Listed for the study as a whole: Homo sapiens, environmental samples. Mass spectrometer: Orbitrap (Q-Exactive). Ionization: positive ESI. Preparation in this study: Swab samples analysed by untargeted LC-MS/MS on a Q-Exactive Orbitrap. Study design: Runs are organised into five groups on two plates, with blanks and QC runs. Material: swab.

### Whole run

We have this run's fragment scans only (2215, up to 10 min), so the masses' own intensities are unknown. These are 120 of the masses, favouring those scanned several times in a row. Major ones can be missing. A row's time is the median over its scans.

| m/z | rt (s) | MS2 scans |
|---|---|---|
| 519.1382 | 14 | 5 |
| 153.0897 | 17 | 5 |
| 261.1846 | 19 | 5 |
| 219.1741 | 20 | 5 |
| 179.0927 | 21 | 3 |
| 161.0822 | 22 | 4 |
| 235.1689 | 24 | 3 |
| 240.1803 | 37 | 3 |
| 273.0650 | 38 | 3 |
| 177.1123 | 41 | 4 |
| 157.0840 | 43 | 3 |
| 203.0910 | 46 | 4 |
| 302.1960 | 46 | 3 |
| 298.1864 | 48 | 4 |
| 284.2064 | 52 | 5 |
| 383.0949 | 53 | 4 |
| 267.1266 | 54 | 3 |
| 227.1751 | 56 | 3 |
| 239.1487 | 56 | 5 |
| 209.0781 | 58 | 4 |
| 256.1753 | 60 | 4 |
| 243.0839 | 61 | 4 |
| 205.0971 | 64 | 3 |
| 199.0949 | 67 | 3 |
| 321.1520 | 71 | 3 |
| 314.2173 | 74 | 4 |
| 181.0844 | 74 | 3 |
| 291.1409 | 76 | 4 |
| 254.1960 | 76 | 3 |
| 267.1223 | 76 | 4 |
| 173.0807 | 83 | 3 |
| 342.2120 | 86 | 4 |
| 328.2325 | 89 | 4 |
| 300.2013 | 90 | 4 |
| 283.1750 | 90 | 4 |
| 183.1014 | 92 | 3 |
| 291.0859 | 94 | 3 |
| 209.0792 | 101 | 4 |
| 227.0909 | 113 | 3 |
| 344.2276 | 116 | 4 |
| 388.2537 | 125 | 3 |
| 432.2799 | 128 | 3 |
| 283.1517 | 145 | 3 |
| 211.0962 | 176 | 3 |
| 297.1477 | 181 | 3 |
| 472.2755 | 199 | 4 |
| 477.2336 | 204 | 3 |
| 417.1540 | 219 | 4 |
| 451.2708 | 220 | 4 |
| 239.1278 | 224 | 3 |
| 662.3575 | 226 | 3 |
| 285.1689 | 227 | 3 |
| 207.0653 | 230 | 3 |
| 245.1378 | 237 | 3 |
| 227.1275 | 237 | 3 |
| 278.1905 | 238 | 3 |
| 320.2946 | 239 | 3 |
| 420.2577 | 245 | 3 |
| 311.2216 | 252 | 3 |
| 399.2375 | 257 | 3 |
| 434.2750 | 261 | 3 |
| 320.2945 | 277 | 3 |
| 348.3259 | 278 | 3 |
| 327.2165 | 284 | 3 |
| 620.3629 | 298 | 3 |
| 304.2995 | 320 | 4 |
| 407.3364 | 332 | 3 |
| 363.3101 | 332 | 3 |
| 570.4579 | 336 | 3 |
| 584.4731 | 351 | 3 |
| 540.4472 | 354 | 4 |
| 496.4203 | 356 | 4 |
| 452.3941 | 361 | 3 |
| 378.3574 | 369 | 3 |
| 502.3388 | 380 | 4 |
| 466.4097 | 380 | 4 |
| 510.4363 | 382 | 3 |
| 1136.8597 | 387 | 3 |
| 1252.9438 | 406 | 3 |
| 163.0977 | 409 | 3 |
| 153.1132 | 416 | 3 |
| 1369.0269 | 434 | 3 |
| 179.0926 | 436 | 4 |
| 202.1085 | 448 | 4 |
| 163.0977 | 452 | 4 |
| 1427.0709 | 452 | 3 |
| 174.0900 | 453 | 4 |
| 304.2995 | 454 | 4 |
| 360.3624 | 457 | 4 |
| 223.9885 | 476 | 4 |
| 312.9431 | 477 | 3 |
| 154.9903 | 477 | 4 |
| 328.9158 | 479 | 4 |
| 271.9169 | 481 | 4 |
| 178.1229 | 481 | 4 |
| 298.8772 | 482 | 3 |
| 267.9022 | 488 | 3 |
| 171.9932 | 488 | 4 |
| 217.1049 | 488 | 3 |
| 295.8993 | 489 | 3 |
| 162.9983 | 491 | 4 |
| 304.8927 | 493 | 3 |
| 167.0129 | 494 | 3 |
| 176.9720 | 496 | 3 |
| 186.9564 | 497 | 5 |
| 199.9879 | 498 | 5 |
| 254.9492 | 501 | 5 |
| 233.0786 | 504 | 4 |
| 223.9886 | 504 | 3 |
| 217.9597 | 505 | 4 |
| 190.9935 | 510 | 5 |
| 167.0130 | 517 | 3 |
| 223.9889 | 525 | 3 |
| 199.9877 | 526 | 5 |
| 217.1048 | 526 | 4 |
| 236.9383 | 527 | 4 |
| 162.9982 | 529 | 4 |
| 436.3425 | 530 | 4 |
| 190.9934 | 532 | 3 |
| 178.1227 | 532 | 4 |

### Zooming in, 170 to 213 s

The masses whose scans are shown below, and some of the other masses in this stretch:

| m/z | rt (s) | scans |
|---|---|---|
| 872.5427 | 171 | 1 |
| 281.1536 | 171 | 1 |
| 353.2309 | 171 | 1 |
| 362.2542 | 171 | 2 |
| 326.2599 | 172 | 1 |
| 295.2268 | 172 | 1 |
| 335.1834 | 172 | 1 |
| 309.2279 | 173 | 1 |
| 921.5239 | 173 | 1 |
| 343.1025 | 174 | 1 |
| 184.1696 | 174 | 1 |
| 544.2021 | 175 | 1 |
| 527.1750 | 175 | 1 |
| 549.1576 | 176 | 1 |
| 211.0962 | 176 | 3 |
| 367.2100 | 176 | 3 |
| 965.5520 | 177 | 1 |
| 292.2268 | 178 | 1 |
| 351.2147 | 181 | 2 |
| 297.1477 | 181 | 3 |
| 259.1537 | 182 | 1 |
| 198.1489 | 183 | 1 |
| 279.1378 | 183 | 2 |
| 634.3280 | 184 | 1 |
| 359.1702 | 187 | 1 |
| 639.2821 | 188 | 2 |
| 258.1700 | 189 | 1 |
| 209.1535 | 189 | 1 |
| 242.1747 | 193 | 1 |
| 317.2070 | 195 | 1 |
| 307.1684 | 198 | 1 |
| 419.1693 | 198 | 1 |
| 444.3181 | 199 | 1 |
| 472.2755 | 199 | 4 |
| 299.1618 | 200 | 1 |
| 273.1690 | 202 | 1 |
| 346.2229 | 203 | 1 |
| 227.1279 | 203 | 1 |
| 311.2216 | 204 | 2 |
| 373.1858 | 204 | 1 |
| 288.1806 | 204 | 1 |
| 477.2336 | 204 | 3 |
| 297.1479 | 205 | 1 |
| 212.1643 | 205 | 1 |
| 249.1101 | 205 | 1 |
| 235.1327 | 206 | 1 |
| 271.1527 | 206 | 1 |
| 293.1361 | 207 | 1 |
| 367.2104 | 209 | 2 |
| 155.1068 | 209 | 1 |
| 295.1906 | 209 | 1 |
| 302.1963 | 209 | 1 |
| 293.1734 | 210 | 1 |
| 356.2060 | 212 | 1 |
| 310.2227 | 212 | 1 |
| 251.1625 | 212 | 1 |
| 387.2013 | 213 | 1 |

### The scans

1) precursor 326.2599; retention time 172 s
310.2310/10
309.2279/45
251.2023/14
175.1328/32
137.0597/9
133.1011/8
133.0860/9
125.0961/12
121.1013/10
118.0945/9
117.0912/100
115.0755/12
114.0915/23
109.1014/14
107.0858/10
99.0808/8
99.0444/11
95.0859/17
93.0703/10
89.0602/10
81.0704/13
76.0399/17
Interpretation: By mass alone: 125.0961 C8H13O+, 121.1013 C9H13+, 117.0912 C6H13O2+, 115.0755 C6H11O2+, 114.0915 C6H12NO+, 109.1014 C8H13+, 107.0858 C8H11+, 99.0808 C6H11O+, 99.0444 C5H7O2+, 95.0859 C7H11+, 93.0703 C7H9+, 89.0602 C4H9O2+, 81.0704 C6H9+, 76.0399 C2H6NO2+. Formula: undetermined. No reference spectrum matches.

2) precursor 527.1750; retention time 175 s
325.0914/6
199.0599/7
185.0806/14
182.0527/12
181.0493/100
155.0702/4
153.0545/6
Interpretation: Tentatively COc1cc(C(=O)OCC2OC(Oc3cc(OC)c(OC)c(OC)c3)C(O)C(O)C2O)cc(OC)c1O or a related isomer (C24H30O13, [M+H]+). Estimated probability 0.53. Class: Tannins.
Ranked candidates for C24H30O13 [M+H]+: COc1cc(C(=O)OCC2OC(Oc3cc(OC)c(OC)c(OC)c3)C(O)C(O)C2O)cc(OC)c1O 0.12; COc1cc(OC)c(OC2OC(COC(=O)c3cc(OC)c(O)c(OC)c3)C(O)C(O)C2O)c(OC)c1 (in silico) 0.04; none of these 0.84
Peaks: 325.0914 C15H17O8+; 199.0599 C9H11O5+; 185.0806 C9H13O4+; 181.0493 C9H9O4+; 155.0702 C8H11O3+; 153.0545 C8H9O3+

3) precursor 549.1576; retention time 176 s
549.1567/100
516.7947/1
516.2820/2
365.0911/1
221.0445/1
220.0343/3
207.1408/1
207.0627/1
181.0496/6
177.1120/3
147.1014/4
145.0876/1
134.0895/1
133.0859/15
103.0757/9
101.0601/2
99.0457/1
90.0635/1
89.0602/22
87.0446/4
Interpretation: Elutes with scan 2, and the two masses fit one molecule, C24H30O13, as [M+H]+ there and [M+Na]+ here. The ion is then C24H30NaO13+.
Peaks: 549.1567 C24H30NaO13+ precursor; 221.0445 C11H9O5+; 220.0343 C9H9NaO5+•; 207.0627 C9H12NaO4+; 181.0496 C9H9O4+; 177.1120 C8H17O4+; 147.1014 C7H15O3+; 103.0757 C5H11O2+; 101.0601 C5H9O2+; 89.0602 C4H9O2+; 87.0446 C4H7O2+

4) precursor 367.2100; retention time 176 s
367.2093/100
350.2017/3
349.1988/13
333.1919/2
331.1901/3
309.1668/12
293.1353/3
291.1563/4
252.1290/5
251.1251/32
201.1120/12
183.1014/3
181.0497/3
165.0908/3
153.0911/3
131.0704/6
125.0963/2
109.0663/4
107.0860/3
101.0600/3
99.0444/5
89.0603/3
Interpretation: Tentative composition C18H32NaO6+. Another ion of the same compound would help confirm this. Estimated probability 0.84.
Peaks: 367.2093 C18H32NaO6+ precursor; 349.1988 C18H30NaO5+ (loss of H2O); 309.1668 C15H26NaO5+ (loss of C3H6O); 293.1353 C14H22NaO5+ (loss of C4H10O); 291.1563 C15H24NaO4+ (loss of C3H8O2); 251.1251 C12H20NaO4+ (loss of C6H12O2); 201.1120 C10H17O4+ (loss of C8H15NaO2); 183.1014 C10H15O3+ (loss of C8H17NaO3); 181.0497 C9H9O4+; 165.0908 C10H13O2+; 153.0911 C9H13O2+; 131.0704 C6H11O3+; 125.0963 C8H13O+; 107.0860 C8H11+; 101.0600 C5H9O2+; 99.0444 C5H7O2+; 89.0603 C4H9O2+

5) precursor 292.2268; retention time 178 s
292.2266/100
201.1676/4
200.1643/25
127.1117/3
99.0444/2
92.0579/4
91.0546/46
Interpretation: Likely formula C18H30NO2 ([M]+, ion C18H30NO2+). Estimated probability 0.92. Class: Benzene and substituted derivatives.
Ranked candidates for C18H30NO2 [M]+: C[N+](C)(CCCCCCCCC(=O)O)Cc1ccccc1 (in silico) 0.21; none of these 0.79
Peaks: 292.2266 C18H30NO2+ precursor; 200.1643 C11H22NO2+ (loss of C7H8); 127.1117 C8H15O+ (loss of C10H15NO); 99.0444 C5H7O2+ (loss of C13H23N); 91.0546 C7H7+

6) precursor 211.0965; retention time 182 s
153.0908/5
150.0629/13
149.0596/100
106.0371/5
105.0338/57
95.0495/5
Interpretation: [M+H]+ of C11H14O4, probably 2-(2-Hydroxyethoxy)ethyl benzoate, O=C(OCCOCCO)c1ccccc1. Estimated probability 0.74. Class: Benzene and substituted derivatives.
Ranked candidates for C11H14O4 [M+H]+: 2-(2-Hydroxyethoxy)ethyl benzoate, O=C(OCCOCCO)c1ccccc1 0.74; none of these 0.26
Peaks: 153.0908 C9H13O2+ (loss of C2H2O2); 149.0596 C9H9O2+ (piece *CCOC(=O)c1ccccc1); 105.0338 C7H5O+ benzoyl; 95.0495 C6H7O+ (loss of C5H8O3)

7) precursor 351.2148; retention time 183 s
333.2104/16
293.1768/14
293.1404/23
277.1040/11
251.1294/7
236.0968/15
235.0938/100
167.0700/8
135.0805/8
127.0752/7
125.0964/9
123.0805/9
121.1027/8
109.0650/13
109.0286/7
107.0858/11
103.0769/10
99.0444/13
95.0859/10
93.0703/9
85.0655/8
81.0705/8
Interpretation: By mass alone: 135.0805 C9H11O+, 125.0964 C8H13O+, 123.0805 C8H11O+, 109.0650 C7H9O+, 109.0286 C6H5O2+, 107.0858 C8H11+, 99.0444 C5H7O2+, 95.0859 C7H11+, 93.0703 C7H9+, 85.0655 C5H9O+, 81.0705 C6H9+. Formula: undetermined. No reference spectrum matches.

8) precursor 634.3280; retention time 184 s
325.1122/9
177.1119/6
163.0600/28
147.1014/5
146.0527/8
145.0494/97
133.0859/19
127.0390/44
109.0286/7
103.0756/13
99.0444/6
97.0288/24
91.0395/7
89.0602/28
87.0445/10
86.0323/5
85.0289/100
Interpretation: Likely formula C26H48O16 ([M+NH4]+, ion C26H52NO16+). Estimated probability 0.99.
Ranked candidates for C26H48O16 [M+NH4]+: CCCCCCCCOC1OC(COC2OC(COC3OC(CO)C(O)C(O)C3O)C(O)C(O)C2O)C(O)C(O)C1O 0.09; CCCCCCCCOC1OC(COC2OC(CO)C(O)C(O)C2O)C(O)C(OC2OC(CO)C(O)C(O)C2O)C1O 0.07; CCCCCCCCOC1OC(CO)C(OC2OC(CO)C(OC3OC(CO)C(O)C(O)C3O)C(O)C2O)C(O)C1O 0.04; none of these 0.80
Peaks: 325.1122 C12H21O10+; 177.1119 C8H17O4+; 163.0600 C6H11O5+; 147.1014 C7H15O3+; 145.0494 C6H9O4+; 127.0390 C6H7O3+; 109.0286 C6H5O2+; 103.0756 C5H11O2+; 99.0444 C5H7O2+; 97.0288 C5H5O2+; 91.0395 C3H7O3+; 89.0602 C4H9O2+; 87.0445 C4H7O2+; 85.0289 C4H5O2+

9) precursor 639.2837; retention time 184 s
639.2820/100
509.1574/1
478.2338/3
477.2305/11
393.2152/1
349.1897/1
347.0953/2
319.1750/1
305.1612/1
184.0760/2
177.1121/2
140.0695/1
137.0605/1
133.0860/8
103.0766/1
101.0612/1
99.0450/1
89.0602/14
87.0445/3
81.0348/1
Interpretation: Appears at about the same time as scan 8, and together they fit one molecule, C26H48O16, as [M+NH4]+ there and [M+Na]+ here. That would make the ion C26H48NaO16+.
Ranked candidates for C26H48O16 [M+Na]+: CCCCCCCCOC1OC(COC2OC(CO)C(O)C(O)C2O)C(O)C(OC2OC(CO)C(O)C(O)C2O)C1O 0.12; none of these 0.88
Peaks: 639.2820 C26H48NaO16+ precursor; 477.2305 C20H38NaO11+ (loss of C6H10O5); 347.0953 C12H20NaO10+; 319.1750 C15H27O7+; 305.1612 C14H25O7+; 177.1121 C8H17O4+; 137.0605 C8H9O2+; 99.0450 C5H7O2+; 89.0602 C4H9O2+; 87.0445 C4H7O2+

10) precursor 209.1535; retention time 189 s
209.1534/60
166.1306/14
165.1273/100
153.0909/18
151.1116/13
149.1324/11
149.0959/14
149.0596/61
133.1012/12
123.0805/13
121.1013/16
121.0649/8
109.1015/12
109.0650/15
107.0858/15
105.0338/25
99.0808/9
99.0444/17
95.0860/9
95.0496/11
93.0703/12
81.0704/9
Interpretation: Likely formula C13H20O2 ([M+H]+, ion C13H21O2+). Estimated probability 0.86.
Peaks: 209.1534 C13H21O2+ precursor; 165.1273 C11H17O+ (loss of C2H4O); 153.0909 C9H13O2+ (loss of C4H8); 151.1116 C10H15O+ (loss of C3H6O); 149.1324 C11H17+ (loss of C2H4O2); 149.0959 C10H13O+ (loss of C3H8O); 123.0805 C8H11O+ (loss of C5H10O); 121.1013 C9H13+ (loss of C4H8O2); 121.0649 C8H9O+ (loss of C5H12O); 109.1015 C8H13+ (loss of C5H8O2); 109.0650 C7H9O+ (loss of C6H12O); 107.0858 C8H11+ (loss of C5H10O2); 105.0338 C7H5O+; 99.0808 C6H11O+ (loss of C7H10O); 99.0444 C5H7O2+ (loss of C8H14); 95.0860 C7H11+ (loss of C6H10O2); 95.0496 C6H7O+ (loss of C7H14O); 93.0703 C7H9+ (loss of C6H12O2); 81.0704 C6H9+ (loss of C7H12O2)

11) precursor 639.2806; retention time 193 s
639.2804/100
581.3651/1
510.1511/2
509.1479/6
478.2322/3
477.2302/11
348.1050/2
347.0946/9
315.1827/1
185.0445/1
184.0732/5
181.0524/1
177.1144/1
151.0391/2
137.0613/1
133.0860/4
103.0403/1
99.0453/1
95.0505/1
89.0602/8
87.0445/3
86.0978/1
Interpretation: Elutes with scan 8, and the two masses fit one molecule, C26H48O16, as [M+NH4]+ there and [M+Na]+ here. Without that clue: Mass differences fit C6H10O5 to 477.2302. By mass alone: 89.0602 C4H9O2+, 87.0445 C4H7O2+. Formula: undetermined. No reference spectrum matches.

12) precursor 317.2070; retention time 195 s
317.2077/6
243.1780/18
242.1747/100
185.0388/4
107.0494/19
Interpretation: Tentative composition C15H29N2O5+. Another ion of the same compound would help confirm this. Estimated probability 0.74.
Peaks: 317.2077 C15H29N2O5+ precursor; 242.1747 C13H24NO3+ (loss of C2H5NO2); 107.0494 C7H7O+

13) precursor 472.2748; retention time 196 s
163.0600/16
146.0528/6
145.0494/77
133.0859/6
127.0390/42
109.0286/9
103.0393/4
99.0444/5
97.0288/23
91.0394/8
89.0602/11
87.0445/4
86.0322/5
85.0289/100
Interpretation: Likely formula C20H38O11 ([M+NH4]+, ion C20H42NO11+). Estimated probability 0.99. Class: Fatty Acyls.
Ranked candidates for C20H38O11 [M+NH4]+: CCCCCCCCOC1OC(CO)C(OC2OC(CO)C(O)C(O)C2O)C(O)C1O 0.18; none of these 0.82
Peaks: 163.0600 C6H11O5+; 145.0494 C6H9O4+; 127.0390 C6H7O3+; 109.0286 C6H5O2+; 103.0393 C4H7O3+; 99.0444 C5H7O2+; 97.0288 C5H5O2+; 91.0394 C3H7O3+; 89.0602 C4H9O2+; 87.0445 C4H7O2+; 85.0289 C4H5O2+

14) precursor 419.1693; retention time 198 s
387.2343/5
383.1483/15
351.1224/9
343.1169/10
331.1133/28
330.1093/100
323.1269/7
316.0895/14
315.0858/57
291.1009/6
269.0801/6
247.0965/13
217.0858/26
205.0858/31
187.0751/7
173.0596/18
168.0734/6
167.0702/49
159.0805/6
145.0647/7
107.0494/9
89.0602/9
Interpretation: [M+H]+ of C22H26O8; probably syringaresinol, COc1cc(C2OCC3C(c4cc(OC)c(O)c(OC)c4)OCC23)cc(OC)c1O or a near isomer. Estimated probability 0.79.
Ranked candidates for C22H26O8 [M+H]+: syringaresinol, COc1cc(C2OCC3C(c4cc(OC)c(O)c(OC)c4)OCC23)cc(OC)c1O 0.33; none of these 0.67
Peaks: 383.1483 C22H23O6+ (loss of 2 H2O); 351.1224 C21H19O5+; 343.1169 C19H19O6+ (loss of C3H8O2); 330.1093 C18H18O6+•; 323.1269 C20H19O4+; 315.0858 C17H15O6+ (loss of C5H12O2); 291.1009 C19H15O3+; 269.0801 C16H13O4+ (loss of C6H14O4); 247.0965 C14H15O4+ (loss of C8H12O4); 217.0858 C13H13O3+; 205.0858 C12H13O3+; 187.0751 C12H11O2+; 173.0596 C11H9O2+; 167.0702 C9H11O3+; 159.0805 C11H11O+; 145.0647 C10H9O+; 107.0494 C7H7O+; 89.0602 C4H9O2+

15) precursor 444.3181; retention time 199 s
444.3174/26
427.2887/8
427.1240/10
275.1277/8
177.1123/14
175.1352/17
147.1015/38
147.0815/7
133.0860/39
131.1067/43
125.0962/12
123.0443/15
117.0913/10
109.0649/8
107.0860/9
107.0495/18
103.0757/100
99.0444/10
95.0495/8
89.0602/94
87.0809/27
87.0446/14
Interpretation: Likely formula C20H42O9 ([M+NH4]+, ion C20H46NO9+). Estimated probability 0.80. Class: Organooxygen compounds.
Peaks: 444.3174 C20H46NO9+ precursor; 427.2887 C20H43O9+ (loss of NH3); 177.1123 C8H17O4+; 175.1352 C12H17N+•; 147.1015 C7H15O3+; 147.0815 C10H11O+; 131.1067 C7H15O2+; 125.0962 C8H13O+; 123.0443 C7H7O2+; 117.0913 C6H13O2+; 109.0649 C7H9O+; 107.0860 C8H11+; 107.0495 C7H7O+; 103.0757 C5H11O2+; 99.0444 C5H7O2+; 95.0495 C6H7O+; 89.0602 C4H9O2+; 87.0809 C5H11O+; 87.0446 C4H7O2+

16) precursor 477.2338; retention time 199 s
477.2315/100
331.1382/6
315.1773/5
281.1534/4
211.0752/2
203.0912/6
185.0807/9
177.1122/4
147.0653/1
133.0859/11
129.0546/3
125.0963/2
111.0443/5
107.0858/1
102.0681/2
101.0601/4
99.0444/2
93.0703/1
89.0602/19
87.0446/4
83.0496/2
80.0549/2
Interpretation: Tentative composition C22H37O11+. This scan alone may not settle the call. Estimated probability 0.63.
Ranked candidates for C22H36O11 [M+H]+: O=C1CCCCC(=O)OCCOCCOC(=O)CCCCC(=O)OCCOCCOCCO1 (in silico) 0.11; none of these 0.89
Peaks: 477.2315 C22H37O11+ precursor; 331.1382 C15H23O8+ (loss of C7H14O3); 281.1534 C19H21O2+; 211.0752 C14H11O2+; 203.0912 C9H15O5+; 185.0807 C9H13O4+; 177.1122 C8H17O4+; 147.0653 C6H11O4+; 129.0546 C6H9O3+; 125.0963 C8H13O+; 111.0443 C6H7O2+; 107.0858 C8H11+; 101.0601 C5H9O2+; 99.0444 C5H7O2+; 93.0703 C7H9+; 89.0602 C4H9O2+; 87.0446 C4H7O2+; 83.0496 C5H7O+

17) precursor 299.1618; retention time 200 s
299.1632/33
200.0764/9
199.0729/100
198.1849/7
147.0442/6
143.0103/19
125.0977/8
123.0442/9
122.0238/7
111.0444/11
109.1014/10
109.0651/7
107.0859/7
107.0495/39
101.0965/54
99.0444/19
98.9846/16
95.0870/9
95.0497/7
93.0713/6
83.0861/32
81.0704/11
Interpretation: Tentatively Bis(2-butoxyethyl) hydrogen phosphate, CCCCOCCOP(=O)(O)OCCOCCCC (C12H27O6P, [M+H]+). Estimated probability 0.59.
Ranked candidates for C12H27O6P [M+H]+: Bis(2-butoxyethyl) hydrogen phosphate, CCCCOCCOP(=O)(O)OCCOCCCC 0.59; none of these 0.41
Peaks: 299.1632 C12H28O6P+ precursor; 199.0729 C6H16O5P+ (loss of C6H12O); 143.0103 C2H8O5P+ (loss of C10H20O); 123.0442 C7H7O2+; 111.0444 C6H7O2+; 109.1014 C8H13+; 109.0651 C7H9O+; 107.0859 C8H11+; 107.0495 C7H7O+; 101.0965 C6H13O+ (loss of C6H15O5P); 99.0444 C5H7O2+; 98.9846 H4O4P+; 95.0497 C6H7O+; 83.0861 C6H11+; 81.0704 C6H9+

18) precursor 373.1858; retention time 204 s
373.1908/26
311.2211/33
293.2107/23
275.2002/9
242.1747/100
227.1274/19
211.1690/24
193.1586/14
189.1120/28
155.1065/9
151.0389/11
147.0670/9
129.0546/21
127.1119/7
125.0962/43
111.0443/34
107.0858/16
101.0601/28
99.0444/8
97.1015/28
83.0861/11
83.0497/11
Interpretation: Likely formula C18H28O8 ([M+H]+, ion C18H29O8+). This scan alone may not settle the call. Estimated probability 0.75.
Peaks: 227.1274 C12H19O4+ (loss of C6H10O4); 211.1690 C13H23O2+ (loss of C5H6O6); 193.1586 C13H21O+ (loss of C5H8O7); 189.1120 C9H17O4+ (loss of C9H12O4); 155.1065 C9H15O2+; 151.0389 C8H7O3+; 129.0546 C6H9O3+; 127.1119 C8H15O+; 125.0962 C8H13O+; 111.0443 C6H7O2+; 107.0858 C8H11+; 101.0601 C5H9O2+; 99.0444 C5H7O2+; 97.1015 C7H13+; 83.0861 C6H11+; 83.0497 C5H7O+

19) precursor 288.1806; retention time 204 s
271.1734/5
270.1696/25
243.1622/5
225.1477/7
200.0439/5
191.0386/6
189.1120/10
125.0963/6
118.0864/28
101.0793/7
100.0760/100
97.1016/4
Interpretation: Likely formula C14H25NO5 ([M+H]+, ion C14H26NO5+). Estimated probability 0.94.
Peaks: 270.1696 C14H24NO4+ (loss of H2O); 225.1477 C13H21O3+ (loss of CH5NO2); 189.1120 C9H17O4+ (loss of C5H9NO); 125.0963 C8H13O+ (loss of C6H13NO4); 118.0864 C5H12NO2+ (loss of C9H14O3); 100.0760 C5H10NO+ (loss of C9H16O4); 97.1016 C7H13+ (loss of C7H13NO5)

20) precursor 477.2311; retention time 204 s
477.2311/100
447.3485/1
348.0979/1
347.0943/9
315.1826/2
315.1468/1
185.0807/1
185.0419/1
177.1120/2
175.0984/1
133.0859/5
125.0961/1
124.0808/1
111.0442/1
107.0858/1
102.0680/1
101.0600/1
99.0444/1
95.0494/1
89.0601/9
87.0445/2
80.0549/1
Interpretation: Likely formula C20H38O11 ([M+Na]+, ion C20H38NaO11+). Estimated probability 0.92. Class: Fatty Acyls. Another ion of the same compound would help confirm this.
Peaks: 477.2311 C20H38NaO11+ precursor; 347.0943 C12H20NaO10+ (loss of C8H18O); 185.0807 C9H13O4+; 185.0419 C6H10NaO5+; 177.1120 C8H17O4+; 125.0961 C8H13O+; 111.0442 C6H7O2+; 107.0858 C8H11+; 101.0600 C5H9O2+; 99.0444 C5H7O2+; 95.0494 C6H7O+; 89.0601 C4H9O2+; 87.0445 C4H7O2+

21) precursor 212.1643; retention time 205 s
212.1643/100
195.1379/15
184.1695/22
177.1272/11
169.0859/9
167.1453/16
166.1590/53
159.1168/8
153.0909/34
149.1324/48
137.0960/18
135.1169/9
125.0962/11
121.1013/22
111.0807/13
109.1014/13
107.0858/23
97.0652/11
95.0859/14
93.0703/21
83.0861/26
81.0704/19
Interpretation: Ion formula C12H22NO2+; adduct and structure open. Estimated probability 1.00.
Peaks: 212.1643 C12H22NO2+ precursor; 195.1379 C12H19O2+ (loss of NH3); 184.1695 C11H22NO+ (loss of CO); 177.1272 C12H17O+ (loss of H2O + NH3); 166.1590 C11H20N+ (loss of CH2O2); 159.1168 C12H15+ (loss of 2 H2O + NH3); 153.0909 C9H13O2+ (loss of C3H9N); 149.1324 C11H17+ (loss of CH5NO2); 137.0960 C9H13O+ (loss of C3H9NO); 135.1169 C10H15+ (loss of C2H7NO2); 125.0962 C8H13O+ (loss of C4H9NO); 121.1013 C9H13+ (loss of C3H9NO2); 111.0807 C7H11O+ (loss of C5H11NO); 109.1014 C8H13+ (loss of C4H9NO2); 107.0858 C8H11+ (loss of C4H11NO2); 97.0652 C6H9O+ (loss of C6H13NO); 95.0859 C7H11+ (loss of C5H11NO2); 93.0703 C7H9+ (loss of C5H13NO2); 83.0861 C6H11+ (loss of C6H11NO2); 81.0704 C6H9+ (loss of C6H13NO2)

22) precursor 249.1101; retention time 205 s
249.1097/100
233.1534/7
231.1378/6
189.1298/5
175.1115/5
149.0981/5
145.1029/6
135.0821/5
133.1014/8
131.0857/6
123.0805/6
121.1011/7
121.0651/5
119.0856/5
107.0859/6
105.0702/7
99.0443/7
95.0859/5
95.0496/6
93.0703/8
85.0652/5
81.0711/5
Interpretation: Likely formula C12H18O4 ([M+Na]+, ion C12H18NaO4+). This scan alone may not settle the call. Estimated probability 0.88.
Peaks: 249.1097 C12H18NaO4+ precursor; 175.1115 C12H15O+; 131.0857 C10H11+; 123.0805 C8H11O+ (loss of C4H7NaO3); 121.1011 C9H13+ (loss of C3H5NaO4); 121.0651 C8H9O+ (loss of C4H9NaO3); 119.0856 C9H11+ (loss of C3H7NaO4); 107.0859 C8H11+ (loss of C4H7NaO4); 105.0702 C8H9+ (loss of C4H9NaO4); 99.0443 C5H7O2+ (loss of C7H11NaO2); 95.0859 C7H11+ (loss of C5H7NaO4); 95.0496 C6H7O+ (loss of C6H11NaO3); 93.0703 C7H9+ (loss of C5H9NaO4); 85.0652 C5H9O+ (loss of C7H9NaO3)

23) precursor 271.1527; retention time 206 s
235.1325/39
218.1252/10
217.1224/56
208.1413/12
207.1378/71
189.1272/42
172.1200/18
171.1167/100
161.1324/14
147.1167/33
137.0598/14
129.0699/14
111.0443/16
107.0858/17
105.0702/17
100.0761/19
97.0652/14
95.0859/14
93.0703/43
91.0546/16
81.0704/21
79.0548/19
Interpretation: Likely formula C14H22O5 ([M+H]+, ion C14H23O5+). Estimated probability 0.94.
Peaks: 235.1325 C14H19O3+ (loss of 2 H2O); 217.1224 C14H17O2+ (loss of 3 H2O); 207.1378 C13H19O2+ (loss of CH2O2 + H2O); 189.1272 C13H17O+; 171.1167 C13H15+; 161.1324 C12H17+ (loss of C2H6O5); 147.1167 C11H15+ (loss of C3H8O5); 137.0598 C8H9O2+ (loss of C6H14O3); 129.0699 C10H9+; 111.0443 C6H7O2+ (loss of C8H16O3); 107.0858 C8H11+ (loss of C6H12O5); 105.0702 C8H9+ (loss of C6H14O5); 97.0652 C6H9O+ (loss of C8H14O4); 95.0859 C7H11+ (loss of C7H12O5); 93.0703 C7H9+ (loss of C7H14O5); 91.0546 C7H7+ (loss of C7H16O5); 81.0704 C6H9+ (loss of C8H14O5); 79.0548 C6H7+ (loss of C8H16O5)

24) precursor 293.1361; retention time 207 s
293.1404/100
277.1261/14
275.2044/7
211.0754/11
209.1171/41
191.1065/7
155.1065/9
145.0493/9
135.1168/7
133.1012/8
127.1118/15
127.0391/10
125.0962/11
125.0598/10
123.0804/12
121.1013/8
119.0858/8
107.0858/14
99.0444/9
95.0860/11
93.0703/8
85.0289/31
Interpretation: By mass alone: 135.1168 C10H15+, 127.1118 C8H15O+, 127.0391 C6H7O3+, 125.0962 C8H13O+, 125.0598 C7H9O2+, 123.0804 C8H11O+, 121.1013 C9H13+, 119.0858 C9H11+, 107.0858 C8H11+, 99.0444 C5H7O2+, 95.0860 C7H11+, 93.0703 C7H9+, 85.0289 C4H5O2+. Formula: undetermined. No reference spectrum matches.

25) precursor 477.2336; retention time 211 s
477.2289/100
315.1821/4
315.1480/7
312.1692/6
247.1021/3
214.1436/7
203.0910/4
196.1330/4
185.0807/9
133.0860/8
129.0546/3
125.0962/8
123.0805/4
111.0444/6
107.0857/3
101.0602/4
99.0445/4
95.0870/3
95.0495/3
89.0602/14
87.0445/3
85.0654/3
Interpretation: Mass differences fit C6H10O5 to 315.1821. By mass alone: 129.0546 C6H9O3+, 125.0962 C8H13O+, 123.0805 C8H11O+, 111.0444 C6H7O2+, 107.0857 C8H11+, 101.0602 C5H9O2+, 99.0445 C5H7O2+, 95.0495 C6H7O+, 89.0602 C4H9O2+, 87.0445 C4H7O2+, 85.0654 C5H9O+. Tentative formulas, best first: C23H33N4O7+, score 0.11. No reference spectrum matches.

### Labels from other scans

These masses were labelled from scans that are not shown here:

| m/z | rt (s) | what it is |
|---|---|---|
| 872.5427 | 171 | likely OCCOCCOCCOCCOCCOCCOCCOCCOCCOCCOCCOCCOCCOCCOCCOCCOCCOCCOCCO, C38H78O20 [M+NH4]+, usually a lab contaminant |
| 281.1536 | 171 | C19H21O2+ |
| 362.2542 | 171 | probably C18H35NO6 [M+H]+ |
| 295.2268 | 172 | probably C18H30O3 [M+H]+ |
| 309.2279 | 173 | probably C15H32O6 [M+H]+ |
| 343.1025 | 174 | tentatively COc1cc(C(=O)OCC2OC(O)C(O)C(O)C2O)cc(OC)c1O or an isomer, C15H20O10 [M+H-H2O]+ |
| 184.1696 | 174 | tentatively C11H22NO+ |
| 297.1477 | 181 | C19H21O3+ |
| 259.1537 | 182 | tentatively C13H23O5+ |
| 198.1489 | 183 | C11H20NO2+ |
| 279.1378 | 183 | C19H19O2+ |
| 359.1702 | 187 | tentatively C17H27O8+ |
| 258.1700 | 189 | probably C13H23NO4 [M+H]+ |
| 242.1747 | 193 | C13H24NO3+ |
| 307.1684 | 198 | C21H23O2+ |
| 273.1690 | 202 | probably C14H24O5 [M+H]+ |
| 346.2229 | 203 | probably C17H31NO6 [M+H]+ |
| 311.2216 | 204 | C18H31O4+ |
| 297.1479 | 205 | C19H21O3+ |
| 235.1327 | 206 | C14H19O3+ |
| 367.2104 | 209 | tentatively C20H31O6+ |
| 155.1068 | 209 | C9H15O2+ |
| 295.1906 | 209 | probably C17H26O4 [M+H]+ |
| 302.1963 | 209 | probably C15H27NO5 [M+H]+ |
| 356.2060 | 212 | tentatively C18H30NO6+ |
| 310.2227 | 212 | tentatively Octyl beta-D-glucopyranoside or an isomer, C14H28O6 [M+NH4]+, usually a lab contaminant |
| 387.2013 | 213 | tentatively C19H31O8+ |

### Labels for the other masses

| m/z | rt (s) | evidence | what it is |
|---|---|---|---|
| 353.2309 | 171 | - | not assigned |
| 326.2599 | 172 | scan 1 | not assigned |
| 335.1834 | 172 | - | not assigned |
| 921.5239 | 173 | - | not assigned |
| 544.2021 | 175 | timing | probably [M+NH4]+ of the molecule that gives 527.1750 (C24H30O13) |
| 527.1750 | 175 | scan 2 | tentatively COc1cc(C(=O)OCC2OC(Oc3cc(OC)c(OC)c(OC)c3)C(O)C(O)C2O)cc(OC)c1O or an isomer, C24H30O13 [M+H]+ |
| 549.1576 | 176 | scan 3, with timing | probably [M+Na]+ of the molecule that gives 527.1750 (C24H30O13) |
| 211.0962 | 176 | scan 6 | likely 2-(2-Hydroxyethoxy)ethyl benzoate, C11H14O4 [M+H]+, usually a lab contaminant |
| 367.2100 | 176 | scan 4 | tentatively C18H32NaO6+ |
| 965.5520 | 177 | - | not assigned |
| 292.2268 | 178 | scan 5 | probably C18H30NO2 [M]+ |
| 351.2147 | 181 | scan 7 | not assigned |
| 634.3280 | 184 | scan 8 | probably C26H48O16 [M+NH4]+ |
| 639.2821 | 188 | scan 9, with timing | probably [M+Na]+ of the molecule that gives 634.3280 (C26H48O16) |
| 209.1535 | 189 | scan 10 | probably C13H20O2 [M+H]+ |
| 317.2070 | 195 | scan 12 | tentatively C15H29N2O5+ |
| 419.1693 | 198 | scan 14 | likely syringaresinol or an isomer, C22H26O8 [M+H]+ |
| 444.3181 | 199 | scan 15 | probably C20H42O9 [M+NH4]+ |
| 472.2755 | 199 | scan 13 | probably C20H38O11 [M+NH4]+ |
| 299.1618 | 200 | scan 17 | tentatively Bis(2-butoxyethyl) hydrogen phosphate, C12H27O6P [M+H]+, usually a lab contaminant |
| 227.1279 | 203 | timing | probably [M+H]+ of the molecule that gives 249.1101 (C12H18O4) |
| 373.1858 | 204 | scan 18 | probably C18H28O8 [M+H]+ |
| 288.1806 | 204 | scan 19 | probably C14H25NO5 [M+H]+ |
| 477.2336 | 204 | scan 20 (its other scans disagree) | probably C20H38O11 [M+Na]+ |
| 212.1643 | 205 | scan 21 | C12H22NO2+ |
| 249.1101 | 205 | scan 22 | probably C12H18O4 [M+Na]+ |
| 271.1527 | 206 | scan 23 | probably C14H22O5 [M+H]+ |
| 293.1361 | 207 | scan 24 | not assigned |
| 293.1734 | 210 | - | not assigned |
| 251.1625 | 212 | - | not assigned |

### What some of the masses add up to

- At 175 s, 3 masses probably come from one molecule, tentatively COc1cc(C(=O)OCC2OC(Oc3cc(OC)c(OC)c(OC)c3)C(O)C(O)C2O)cc(OC)c1O or an isomer (C24H30O13): 527.1750 [M+H]+, 549.1576 [M+Na]+ and 544.2021 [M+NH4]+.
- At 184 s, 2 masses probably come from one molecule, C26H48O16: 634.3280 [M+NH4]+ and 639.2821 [M+Na]+.
- At 205 s, 2 masses probably come from one molecule, C12H18O4: 249.1101 [M+Na]+ and 227.1279 [M+H]+.